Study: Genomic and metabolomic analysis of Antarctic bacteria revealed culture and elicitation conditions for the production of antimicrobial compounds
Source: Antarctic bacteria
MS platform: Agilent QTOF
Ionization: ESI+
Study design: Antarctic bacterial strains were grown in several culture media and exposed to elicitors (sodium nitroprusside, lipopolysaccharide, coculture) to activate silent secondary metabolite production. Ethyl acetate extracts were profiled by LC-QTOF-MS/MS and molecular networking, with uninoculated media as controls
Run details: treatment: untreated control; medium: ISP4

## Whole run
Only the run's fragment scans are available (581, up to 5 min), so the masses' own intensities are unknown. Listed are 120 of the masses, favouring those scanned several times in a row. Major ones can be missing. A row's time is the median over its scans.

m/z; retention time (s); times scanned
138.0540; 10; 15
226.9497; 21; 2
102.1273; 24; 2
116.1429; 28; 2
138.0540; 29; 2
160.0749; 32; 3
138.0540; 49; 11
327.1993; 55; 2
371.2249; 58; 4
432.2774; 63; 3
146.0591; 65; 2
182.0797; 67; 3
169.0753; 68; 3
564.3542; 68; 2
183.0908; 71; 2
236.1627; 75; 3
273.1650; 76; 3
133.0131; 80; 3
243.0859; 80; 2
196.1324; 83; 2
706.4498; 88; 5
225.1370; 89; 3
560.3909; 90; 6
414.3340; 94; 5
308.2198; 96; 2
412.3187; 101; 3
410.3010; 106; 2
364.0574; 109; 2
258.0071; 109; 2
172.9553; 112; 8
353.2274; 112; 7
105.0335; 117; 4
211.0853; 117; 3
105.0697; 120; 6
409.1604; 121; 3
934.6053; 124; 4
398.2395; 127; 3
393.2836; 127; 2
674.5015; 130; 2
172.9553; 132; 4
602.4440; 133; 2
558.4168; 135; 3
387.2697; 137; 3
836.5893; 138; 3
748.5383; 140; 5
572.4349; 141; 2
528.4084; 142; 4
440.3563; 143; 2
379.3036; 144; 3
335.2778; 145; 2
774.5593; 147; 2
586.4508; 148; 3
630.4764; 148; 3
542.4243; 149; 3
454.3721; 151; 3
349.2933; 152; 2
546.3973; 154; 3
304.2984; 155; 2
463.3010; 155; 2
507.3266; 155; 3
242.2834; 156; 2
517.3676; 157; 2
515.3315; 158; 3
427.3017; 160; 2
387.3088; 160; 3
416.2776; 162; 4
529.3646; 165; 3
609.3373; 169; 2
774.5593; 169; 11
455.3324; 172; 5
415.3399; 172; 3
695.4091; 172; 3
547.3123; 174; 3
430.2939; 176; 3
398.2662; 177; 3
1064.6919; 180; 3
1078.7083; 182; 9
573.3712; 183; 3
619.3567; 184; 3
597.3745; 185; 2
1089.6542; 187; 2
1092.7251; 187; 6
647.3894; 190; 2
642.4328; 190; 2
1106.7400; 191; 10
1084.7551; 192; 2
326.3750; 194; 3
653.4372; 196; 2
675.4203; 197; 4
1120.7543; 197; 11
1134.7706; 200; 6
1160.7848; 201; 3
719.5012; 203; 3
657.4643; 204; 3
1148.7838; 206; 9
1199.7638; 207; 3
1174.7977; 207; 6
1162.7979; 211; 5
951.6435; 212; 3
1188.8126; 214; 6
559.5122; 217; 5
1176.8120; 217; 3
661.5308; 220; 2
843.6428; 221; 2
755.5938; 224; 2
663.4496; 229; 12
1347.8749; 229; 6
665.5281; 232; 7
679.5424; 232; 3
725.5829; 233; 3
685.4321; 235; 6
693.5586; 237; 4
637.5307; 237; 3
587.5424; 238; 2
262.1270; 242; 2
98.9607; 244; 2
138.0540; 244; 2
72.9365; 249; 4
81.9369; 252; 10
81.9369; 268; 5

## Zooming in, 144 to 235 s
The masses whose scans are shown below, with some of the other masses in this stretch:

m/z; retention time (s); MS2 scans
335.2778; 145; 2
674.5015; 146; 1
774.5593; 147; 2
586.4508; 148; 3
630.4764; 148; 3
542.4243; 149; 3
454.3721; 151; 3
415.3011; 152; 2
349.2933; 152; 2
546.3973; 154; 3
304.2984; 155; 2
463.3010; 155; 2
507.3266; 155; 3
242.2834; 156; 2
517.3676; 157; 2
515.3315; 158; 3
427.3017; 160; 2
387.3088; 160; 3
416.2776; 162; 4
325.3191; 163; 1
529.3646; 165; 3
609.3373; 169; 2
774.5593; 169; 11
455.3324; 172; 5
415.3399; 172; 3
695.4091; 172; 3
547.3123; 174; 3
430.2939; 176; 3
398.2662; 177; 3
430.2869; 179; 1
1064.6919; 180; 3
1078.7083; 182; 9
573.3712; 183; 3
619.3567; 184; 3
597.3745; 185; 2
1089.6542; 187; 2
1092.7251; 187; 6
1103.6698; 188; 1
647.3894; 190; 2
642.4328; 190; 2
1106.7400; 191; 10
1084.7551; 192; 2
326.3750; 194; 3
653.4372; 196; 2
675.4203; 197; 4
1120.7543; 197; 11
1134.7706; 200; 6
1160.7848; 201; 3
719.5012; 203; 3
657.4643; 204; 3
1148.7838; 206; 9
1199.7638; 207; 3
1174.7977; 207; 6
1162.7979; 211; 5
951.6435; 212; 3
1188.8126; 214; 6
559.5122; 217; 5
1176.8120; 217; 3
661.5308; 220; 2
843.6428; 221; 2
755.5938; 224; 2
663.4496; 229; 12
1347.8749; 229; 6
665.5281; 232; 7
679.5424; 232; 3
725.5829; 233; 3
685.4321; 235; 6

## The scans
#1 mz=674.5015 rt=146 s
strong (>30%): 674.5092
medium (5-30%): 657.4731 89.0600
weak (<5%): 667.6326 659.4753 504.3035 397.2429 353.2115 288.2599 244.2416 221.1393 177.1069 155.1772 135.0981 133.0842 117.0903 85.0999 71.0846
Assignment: C33H72NO12+; most likely C33H68O12 as [M+NH4]+. No structure assigned. Likely class: Organooxygen compounds.
Peak assignments:
71.0846 C5H11+
85.0999 C6H13+
89.0600 C4H9O2+
117.0903 C6H13O2+
133.0842 C6H13O3+
221.1393 C10H21O5+
353.2115 C23H29O3+
504.3035 C21H46NO12+
657.4731 C33H69O12+ (loss of NH3)
674.5092 C33H72NO12+ (precursor)
Chance of each structure for C33H68O12 [M+NH4]+:
43% CCCCCCCCCCCOCCOCCOCCOCCOCCOCCOCCOCCOCCOCCOCCO
4% CCCCCCOCCOCCOCCOCCOCCOCCOCCOCCOCCOCCOCCOCC(C)CC
4% CCCCCCOCCOCCOCCOCCOCCOCCOCCOCCOCCOCCOCCOCCCCC
49% none of these

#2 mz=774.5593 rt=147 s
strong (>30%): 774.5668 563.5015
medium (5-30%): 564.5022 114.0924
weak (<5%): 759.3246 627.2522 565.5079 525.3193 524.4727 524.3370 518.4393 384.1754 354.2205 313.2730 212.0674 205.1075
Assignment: Ion formula probably C42H81NO9P+.
Peak assignments:
114.0924 C6H12NO+
212.0674 C6H15NO5P+
518.4393 C29H60NO6+
563.5015 C36H67O4+
774.5668 C42H81NO9P+ (precursor)

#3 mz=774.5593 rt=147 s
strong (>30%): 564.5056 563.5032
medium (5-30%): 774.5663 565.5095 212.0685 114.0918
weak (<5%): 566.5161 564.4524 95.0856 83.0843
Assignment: Tentatively CCCCCCC=CCCCCCCCC(=O)OC(COC(=O)CCCCCCCCCCCCCC)COP(=O)(O)OCCNC(=O)CCCCC or a related isomer (C42H80NO9P, [M+H]+).
Peak assignments:
114.0918 C6H12NO+
563.5032 C36H67O4+
774.5663 C42H81NO9P+ (precursor)

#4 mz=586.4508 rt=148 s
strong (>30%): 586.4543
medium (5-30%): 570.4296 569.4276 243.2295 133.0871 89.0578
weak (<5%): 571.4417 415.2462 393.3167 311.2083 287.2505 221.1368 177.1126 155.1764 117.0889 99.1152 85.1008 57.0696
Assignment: C29H64NO10+; most likely C29H60O10 as [M+NH4]+. No structure assigned.
Peak assignments:
57.0696 C4H9+
85.1008 C6H13+
89.0578 C4H9O2+
99.1152 C7H15+
133.0871 C6H13O3+
177.1126 C8H17O4+
221.1368 C10H21O5+
243.2295 C15H31O2+
393.3167 C21H45O6+
569.4276 C29H61O10+ (loss of NH3)
586.4543 C29H64NO10+ (precursor)
Chance of each structure for C29H60O10 [M+NH4]+:
49% CCCCCCCCCCCOCCOCCOCCOCCOCCOCCOCCOCCOCCO
51% none of these

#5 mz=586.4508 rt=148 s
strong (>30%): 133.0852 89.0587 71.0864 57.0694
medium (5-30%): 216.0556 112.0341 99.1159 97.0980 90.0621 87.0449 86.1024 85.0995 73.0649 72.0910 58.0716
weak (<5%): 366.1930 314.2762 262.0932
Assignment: Tentatively CCCCCCCCCCCOCCOCCOCCOCCOCCOCCOCCOCCOCCO or a related isomer (C29H60O10, [M+NH4]+).
Peak assignments:
57.0694 C4H9+
71.0864 C5H11+
73.0649 C4H9O+
85.0995 C6H13+
87.0449 C4H7O2+
89.0587 C4H9O2+
99.1159 C7H15+
133.0852 C6H13O3+

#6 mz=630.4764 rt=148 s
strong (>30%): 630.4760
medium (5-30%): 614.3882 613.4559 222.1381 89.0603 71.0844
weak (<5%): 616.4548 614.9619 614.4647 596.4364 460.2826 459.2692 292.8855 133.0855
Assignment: Ion formula probably C31H68NO11+.
Peak assignments:
71.0844 C5H11+
89.0603 C4H9O2+
133.0855 C6H13O3+
596.4364 C30H62NO10+
613.4559 C31H65O11+ (loss of NH3)
630.4760 C31H68NO11+ (precursor)
Chance of each structure for C31H64O11 [M+NH4]+:
14% CCCCCCCCCCCOCCOCCOCCOCCOCCOCCOCCOCCOCCOCCO
86% none of these

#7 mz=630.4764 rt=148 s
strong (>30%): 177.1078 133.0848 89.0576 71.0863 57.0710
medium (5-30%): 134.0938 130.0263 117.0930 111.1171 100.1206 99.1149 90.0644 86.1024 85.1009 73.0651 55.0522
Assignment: The ion is C31H68NO11+. Likely class: Organooxygen compounds.
Peak assignments:
57.0710 C4H9+
71.0863 C5H11+
73.0651 C4H9O+
85.1009 C6H13+
99.1149 C7H15+
111.1171 C8H15+
133.0848 C6H13O3+

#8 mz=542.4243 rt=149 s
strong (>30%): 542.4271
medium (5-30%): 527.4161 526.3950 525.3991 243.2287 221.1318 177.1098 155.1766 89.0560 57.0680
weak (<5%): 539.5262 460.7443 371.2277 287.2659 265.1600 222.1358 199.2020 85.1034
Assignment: The ion is C27H60NO9+.
Peak assignments:
177.1098 C8H17O4+
221.1318 C17H17+
243.2287 C15H31O2+
371.2277 C16H35O9+
525.3991 C27H57O9+ (loss of NH3)
526.3950 C26H56NO9+ (loss of CH4)
542.4271 C27H60NO9+ (precursor)

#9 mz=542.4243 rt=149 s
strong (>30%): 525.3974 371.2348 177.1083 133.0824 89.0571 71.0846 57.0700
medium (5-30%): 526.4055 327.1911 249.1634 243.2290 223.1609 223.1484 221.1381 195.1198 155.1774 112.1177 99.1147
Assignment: The ion is C27H60NO9+. This scan alone may not settle the call. Much of the strong signal is not assigned to this ion.

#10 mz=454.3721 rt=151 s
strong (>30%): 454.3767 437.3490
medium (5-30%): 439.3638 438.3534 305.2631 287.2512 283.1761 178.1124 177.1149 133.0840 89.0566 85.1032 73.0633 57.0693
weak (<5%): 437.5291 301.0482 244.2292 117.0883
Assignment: C23H52NO7+; most likely C23H48O7 as [M+NH4]+. No structure assigned. This scan alone may not settle the call.
Peak assignments:
57.0693 C4H9+
73.0633 C4H9O+
133.0840 C6H13O3+
283.1761 C12H27O7+
437.3490 C23H49O7+ (loss of NH3)
454.3767 C23H52NO7+ (precursor)
Chance of each structure for C23H48O7 [M+NH4]+:
19% CCCCCCCCCCCOCCOCCOCCOCCOCCOCCO
81% none of these

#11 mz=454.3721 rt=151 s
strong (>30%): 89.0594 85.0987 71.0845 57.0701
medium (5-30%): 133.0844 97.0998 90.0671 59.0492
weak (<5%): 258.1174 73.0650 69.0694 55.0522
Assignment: Tentatively CCCCCCCCCCCOCCOCCOCCOCCOCCOCCO or a related isomer (C23H48O7, [M+NH4]+).
Peak assignments:
57.0701 C4H9+
59.0492 C3H7O+
69.0694 C5H9+
71.0845 C5H11+
73.0650 C4H9O+
89.0594 C4H9O2+
97.0998 C7H13+
133.0844 C6H13O3+

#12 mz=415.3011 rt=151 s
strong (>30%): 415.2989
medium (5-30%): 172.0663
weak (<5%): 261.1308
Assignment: The ion is C21H44NaO6+. Another ion of the same compound would help confirm this.

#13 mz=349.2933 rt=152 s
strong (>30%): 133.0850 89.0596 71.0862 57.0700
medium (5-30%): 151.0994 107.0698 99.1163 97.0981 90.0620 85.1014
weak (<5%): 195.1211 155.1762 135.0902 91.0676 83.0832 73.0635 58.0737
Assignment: [M+H]+ of C19H40O5; probably 2-[2-[2-(2-undecoxyethoxy)ethoxy]ethoxy]ethanol, CCCCCCCCCCCOCCOCCOCCOCCO or a near isomer. Likely class: Organooxygen compounds.
Peak assignments:
57.0700 C4H9+
71.0862 C5H11+
73.0635 C4H9O+
85.1014 C6H13+
99.1163 C7H15+
107.0698 C4H11O3+
195.1211 C8H19O5+

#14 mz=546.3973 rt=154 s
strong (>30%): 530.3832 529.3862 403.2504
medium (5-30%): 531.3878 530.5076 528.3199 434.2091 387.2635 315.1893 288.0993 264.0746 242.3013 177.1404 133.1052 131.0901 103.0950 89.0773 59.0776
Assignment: The ion is C29H56NO8+. This scan alone may not settle the call.

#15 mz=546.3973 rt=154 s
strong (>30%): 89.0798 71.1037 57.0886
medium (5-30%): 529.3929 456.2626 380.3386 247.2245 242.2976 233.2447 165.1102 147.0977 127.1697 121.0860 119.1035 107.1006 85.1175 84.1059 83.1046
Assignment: The ion is C29H56NO8+. This scan alone may not settle the call.

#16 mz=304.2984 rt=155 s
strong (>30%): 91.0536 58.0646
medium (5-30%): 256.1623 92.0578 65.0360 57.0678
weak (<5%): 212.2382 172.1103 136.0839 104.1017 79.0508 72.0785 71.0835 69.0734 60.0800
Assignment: Benzododecinium, CCCCCCCCCCCC[N+](C)(C)Cc1ccccc1 or a close isomer (C21H38N, [M]+). This scan alone may not settle the call.
Peak assignments:
58.0646 C3H8N+
91.0536 C7H7+
212.2382 C14H30N+ (loss of C7H8)

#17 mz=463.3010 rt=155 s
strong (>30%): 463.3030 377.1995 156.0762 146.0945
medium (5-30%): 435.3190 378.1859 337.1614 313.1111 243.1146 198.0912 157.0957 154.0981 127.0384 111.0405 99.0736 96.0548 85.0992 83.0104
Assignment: C25H44NaO6+; most likely C25H44O6 as [M+Na]+. No structure assigned. This scan alone may not settle the call.
Peak assignments:
83.0104 C2H4NaO2+
111.0405 C4H8NaO2+
127.0384 C6H7O3+
337.1614 C16H26NaO6+
463.3030 C25H44NaO6+ (precursor)
Chance of each structure for C25H44O6 [M+Na]+:
19% CCCCCCC(C)(C)c1ccc(OCCOCCOCCOCCOCCO)cc1
3% CCC(C)(C)CC(C)(C)c1ccc(OCCOCCOCCOCCOCCO)cc1 (in silico)
78% none of these

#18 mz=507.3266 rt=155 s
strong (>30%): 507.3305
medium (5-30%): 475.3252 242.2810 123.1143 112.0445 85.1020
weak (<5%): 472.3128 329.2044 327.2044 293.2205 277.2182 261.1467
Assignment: Ion formula probably C27H48NaO7+. Another ion of the same compound would help confirm this.

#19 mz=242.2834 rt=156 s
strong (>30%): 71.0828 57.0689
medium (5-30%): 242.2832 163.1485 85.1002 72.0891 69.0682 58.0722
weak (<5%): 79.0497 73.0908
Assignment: The ion is C16H36N+. This scan alone may not settle the call.
Peak assignments:
57.0689 C4H9+
69.0682 C5H9+
85.1002 C6H13+
242.2832 C16H36N+ (precursor)

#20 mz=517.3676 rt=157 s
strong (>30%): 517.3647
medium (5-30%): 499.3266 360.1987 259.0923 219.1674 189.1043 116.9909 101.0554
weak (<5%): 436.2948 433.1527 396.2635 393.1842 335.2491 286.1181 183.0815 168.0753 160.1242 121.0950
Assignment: Ion formula probably C26H54NaO8+. Another ion of the same compound would help confirm this.

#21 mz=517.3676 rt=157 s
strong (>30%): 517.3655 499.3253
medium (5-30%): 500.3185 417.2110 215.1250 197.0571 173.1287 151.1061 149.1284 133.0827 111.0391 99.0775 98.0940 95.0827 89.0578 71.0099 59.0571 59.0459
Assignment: The ion is C26H54NaO8+. Another ion of the same compound would help confirm this.

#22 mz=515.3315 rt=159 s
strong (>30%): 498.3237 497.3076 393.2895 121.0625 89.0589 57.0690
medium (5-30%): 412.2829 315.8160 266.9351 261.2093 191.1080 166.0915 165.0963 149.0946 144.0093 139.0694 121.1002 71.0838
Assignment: Fragments with one fitting formula: 89.0589 C4H9O2+, 71.0838 C5H11+, 57.0690 C4H9+.

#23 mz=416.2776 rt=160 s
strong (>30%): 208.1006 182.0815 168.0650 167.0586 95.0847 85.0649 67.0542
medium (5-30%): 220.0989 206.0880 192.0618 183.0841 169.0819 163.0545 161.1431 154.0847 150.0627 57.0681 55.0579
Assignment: C25H38NO4+; most likely C25H37NO4 as [M+H]+. No structure assigned.
Peak assignments:
57.0681 C4H9+
67.0542 C5H7+
85.0649 C5H9O+
95.0847 C7H11+
154.0847 C8H12NO2+
163.0545 C13H7+
168.0650 C8H10NO3+
182.0815 C9H12NO3+
Chance of each structure for C25H37NO4 [M+H]+:
35% Piericidin-A1-CD, CC=C(C)C(O)C(C)C=C(C)C=CCC(C)=CCc1[nH]c(OC)c(OC)c(=O)c1C
16% CC=C(C)C(O)C(C)C=C(C)CC=CC(C)=CCc1nc(OC)c(OC)c(O)c1C
12% CC=CC(OC)C(C)C=C(C)C=CCC(C)=CCc1[nH]c(OC)c(OC)c(=O)c1C
9% COc1[nH]c(CC=C(C)CC=CC(C)=CC(C)C=C(C)C(C)O)c(C)c(=O)c1OC
8% CC=C(C)C(O)C(C)C=CC(C)=CCC(C)=CCc1[nH]c(OC)c(OC)c(=O)c1C
20% none of these

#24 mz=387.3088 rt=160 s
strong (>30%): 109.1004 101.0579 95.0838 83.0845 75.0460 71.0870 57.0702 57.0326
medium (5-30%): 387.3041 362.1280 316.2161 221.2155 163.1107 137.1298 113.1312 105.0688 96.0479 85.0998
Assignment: Ion formula probably C22H43O5+. This scan alone may not settle the call.
Peak assignments:
57.0326 C3H5O+
57.0702 C4H9+
83.0845 C6H11+
85.0998 C6H13+
95.0838 C7H11+
101.0579 C5H9O2+
105.0688 C8H9+
109.1004 C8H13+
113.1312 C8H17+
163.1107 C11H15O+

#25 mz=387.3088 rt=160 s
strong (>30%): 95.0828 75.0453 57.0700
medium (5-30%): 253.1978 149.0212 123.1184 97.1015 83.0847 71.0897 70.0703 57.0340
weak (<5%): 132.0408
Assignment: A weak lead: MG 19:1;O, C22H42O5, [M+H]+.
Peak assignments:
57.0340 C3H5O+
57.0700 C4H9+
75.0453 C3H7O2+
83.0847 C6H11+
97.1015 C7H13+

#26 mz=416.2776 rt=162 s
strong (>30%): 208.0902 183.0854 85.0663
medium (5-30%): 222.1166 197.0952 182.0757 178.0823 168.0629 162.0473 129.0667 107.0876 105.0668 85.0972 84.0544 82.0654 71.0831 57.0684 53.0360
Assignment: The ion is C25H38NO4+. This scan alone may not settle the call. Much of the strong signal is not assigned to this ion.

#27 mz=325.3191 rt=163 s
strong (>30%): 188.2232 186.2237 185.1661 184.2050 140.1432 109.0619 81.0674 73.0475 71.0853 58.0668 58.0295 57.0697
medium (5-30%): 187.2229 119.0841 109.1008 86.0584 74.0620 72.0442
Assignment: Fragments with one fitting formula: 140.1432 C9H18N+, 86.0584 C4H8NO+, 72.0442 C3H6NO+, 71.0853 C5H11+, 58.0295 C2H4NO+, 57.0697 C4H9+.

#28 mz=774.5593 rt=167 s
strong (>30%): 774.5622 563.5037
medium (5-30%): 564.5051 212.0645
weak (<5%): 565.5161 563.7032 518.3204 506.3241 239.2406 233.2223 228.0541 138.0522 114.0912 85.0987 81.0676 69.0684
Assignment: C42H81NO9P+; most likely C42H80NO9P as [M+H]+. No structure assigned. Likely class: Glycerophospholipids.
Peak assignments:
69.0684 C5H9+
114.0912 C6H12NO+
563.5037 C36H67O4+
565.5161 C36H69O4+
774.5622 C42H81NO9P+ (precursor)

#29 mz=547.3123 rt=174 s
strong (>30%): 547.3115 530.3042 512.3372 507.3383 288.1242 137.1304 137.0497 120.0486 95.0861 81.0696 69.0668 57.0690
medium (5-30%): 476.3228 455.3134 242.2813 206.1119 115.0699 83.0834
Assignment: Fragments with one fitting formula: 95.0861 C7H11+, 57.0690 C4H9+.

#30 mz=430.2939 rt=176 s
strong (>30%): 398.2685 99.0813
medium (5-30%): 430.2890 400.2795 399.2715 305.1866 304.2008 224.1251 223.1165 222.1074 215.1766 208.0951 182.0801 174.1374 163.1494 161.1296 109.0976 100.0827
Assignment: Ion formula probably C26H40NO4+.
Peak assignments:
99.0813 C6H11O+
182.0801 C9H12NO3+
208.0951 C11H14NO3+
215.1766 C16H23+
224.1251 C12H18NO3+
398.2685 C25H36NO3+ (loss of CH4O)
400.2795 C25H38NO3+ (loss of CH2O)
430.2890 C26H40NO4+ (precursor)

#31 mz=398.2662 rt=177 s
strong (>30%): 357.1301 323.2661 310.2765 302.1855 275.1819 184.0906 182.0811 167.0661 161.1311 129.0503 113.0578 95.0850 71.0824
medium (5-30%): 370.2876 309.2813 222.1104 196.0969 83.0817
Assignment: [M+H-H2O]+ of C25H37NO4; best candidate, uncertain: Piericidin-A1-CD, CC=C(C)C(O)C(C)C=C(C)C=CCC(C)=CCc1[nH]c(OC)c(OC)c(=O)c1C.

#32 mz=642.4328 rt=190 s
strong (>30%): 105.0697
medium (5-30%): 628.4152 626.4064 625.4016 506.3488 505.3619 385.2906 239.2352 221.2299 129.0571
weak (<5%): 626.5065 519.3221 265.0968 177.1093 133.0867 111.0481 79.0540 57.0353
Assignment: Ion formula probably C38H60NO7+.
Peak assignments:
105.0697 C8H9+
239.2352 C16H31O+
385.2906 C22H41O5+
505.3619 C34H49O3+
506.3488 C29H48NO6+
625.4016 C38H57O7+ (loss of NH3)
626.4064 C37H56NO7+ (loss of CH4)
628.4152 C37H58NO7+ (loss of CH2)
Chance of each structure for C38H56O7 [M+NH4]+:
16% CCCCCCCCCCCCCCCC(=O)OCC(O)C1OC(c2ccc(C)cc2)OC2COC(c3ccc(C)cc3)OC21 (in silico)
84% none of these

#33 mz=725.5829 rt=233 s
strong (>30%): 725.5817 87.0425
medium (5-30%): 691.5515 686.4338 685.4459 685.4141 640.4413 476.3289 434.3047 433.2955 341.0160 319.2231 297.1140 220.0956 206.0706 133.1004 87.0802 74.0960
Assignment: Fragments with one fitting formula: 87.0425 C4H7O2+, 74.0960 C4H12N+.

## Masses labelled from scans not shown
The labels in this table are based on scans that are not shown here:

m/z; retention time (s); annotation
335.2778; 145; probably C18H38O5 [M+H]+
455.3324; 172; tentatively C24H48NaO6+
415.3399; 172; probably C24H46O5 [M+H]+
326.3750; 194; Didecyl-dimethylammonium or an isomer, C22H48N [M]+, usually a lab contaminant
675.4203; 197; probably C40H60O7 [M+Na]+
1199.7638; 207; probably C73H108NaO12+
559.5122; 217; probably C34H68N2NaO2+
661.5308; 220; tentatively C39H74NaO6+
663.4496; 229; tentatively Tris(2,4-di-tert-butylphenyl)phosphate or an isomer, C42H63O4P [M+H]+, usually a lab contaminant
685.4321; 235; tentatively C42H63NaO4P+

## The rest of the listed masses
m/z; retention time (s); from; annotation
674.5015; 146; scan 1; probably C33H68O12 [M+NH4]+, in a PEG-type series, so probably a contaminant
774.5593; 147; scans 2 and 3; tentatively CCCCCCC=CCCCCCCCC(=O)OC(COC(=O)CCCCCCCCCCCCCC)COP(=O)(O)OCCNC(=O)CCCCC or an isomer, C42H80NO9P [M+H]+
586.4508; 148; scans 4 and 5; tentatively CCCCCCCCCCCOCCOCCOCCOCCOCCOCCOCCOCCOCCO or an isomer, C29H60O10 [M+NH4]+, usually a lab contaminant
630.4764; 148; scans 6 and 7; tentatively C31H68NO11+, in a PEG-type series, so probably a contaminant
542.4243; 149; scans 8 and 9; C27H60NO9+, in a PEG-type series, so probably a contaminant
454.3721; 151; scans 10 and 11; tentatively CCCCCCCCCCCOCCOCCOCCOCCOCCOCCO or an isomer, C23H48O7 [M+NH4]+, usually a lab contaminant
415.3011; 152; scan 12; probably C21H44NaO6+
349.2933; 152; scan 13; likely 2-[2-[2-(2-undecoxyethoxy)ethoxy]ethoxy]ethanol or an isomer, C19H40O5 [M+H]+, usually a lab contaminant
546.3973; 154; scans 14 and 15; probably C29H56NO8+
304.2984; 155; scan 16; likely Benzododecinium or an isomer, C21H38N [M]+, usually a lab contaminant
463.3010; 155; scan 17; probably C25H44O6 [M+Na]+
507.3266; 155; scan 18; tentatively C27H48NaO7+
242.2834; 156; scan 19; probably C16H36N+
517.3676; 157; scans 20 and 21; tentatively C26H54NaO8+
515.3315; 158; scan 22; unlabelled
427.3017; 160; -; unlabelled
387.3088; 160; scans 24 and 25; tentatively MG 19:1;O, C22H42O5 [M+H]+
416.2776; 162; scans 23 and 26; probably C25H37NO4 [M+H]+
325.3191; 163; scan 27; unlabelled
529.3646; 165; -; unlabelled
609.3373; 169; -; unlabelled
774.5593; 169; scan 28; probably C42H80NO9P [M+H]+
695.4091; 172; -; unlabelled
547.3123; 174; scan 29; unlabelled
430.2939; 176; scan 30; tentatively C26H40NO4+
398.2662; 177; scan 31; tentatively Piericidin-A1-CD, C25H37NO4 [M+H-H2O]+
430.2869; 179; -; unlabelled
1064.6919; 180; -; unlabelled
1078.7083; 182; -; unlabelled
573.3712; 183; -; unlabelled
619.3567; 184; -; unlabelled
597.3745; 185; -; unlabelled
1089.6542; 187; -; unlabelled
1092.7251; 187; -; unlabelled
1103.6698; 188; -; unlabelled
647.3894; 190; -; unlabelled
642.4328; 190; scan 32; tentatively C38H60NO7+
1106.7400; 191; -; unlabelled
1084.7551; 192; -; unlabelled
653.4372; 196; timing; probably [M+H]+ of the molecule that gives 675.4203 (C40H60O7)
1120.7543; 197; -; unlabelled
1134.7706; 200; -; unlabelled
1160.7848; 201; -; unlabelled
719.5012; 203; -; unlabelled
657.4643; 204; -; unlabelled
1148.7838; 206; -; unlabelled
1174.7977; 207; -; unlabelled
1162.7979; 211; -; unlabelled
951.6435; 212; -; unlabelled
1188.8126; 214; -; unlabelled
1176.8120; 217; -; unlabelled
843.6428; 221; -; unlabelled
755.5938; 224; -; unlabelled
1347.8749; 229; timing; probably [2M+Na]+ of the molecule that gives 663.4496 (tentatively Tris(2,4-di-tert-butylphenyl)phosphate or an isomer), usually a lab contaminant
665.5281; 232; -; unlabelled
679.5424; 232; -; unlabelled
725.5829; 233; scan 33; unlabelled

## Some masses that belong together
- At 197 s, 2 masses probably come from one molecule, C40H60O7: 675.4203 [M+Na]+ and 653.4372 [M+H]+.
- At 229 s, 2 masses probably come from one molecule, tentatively Tris(2,4-di-tert-butylphenyl)phosphate or an isomer (C42H63O4P), usually a lab contaminant: 663.4496 [M+H]+ and 1347.8749 [2M+Na]+.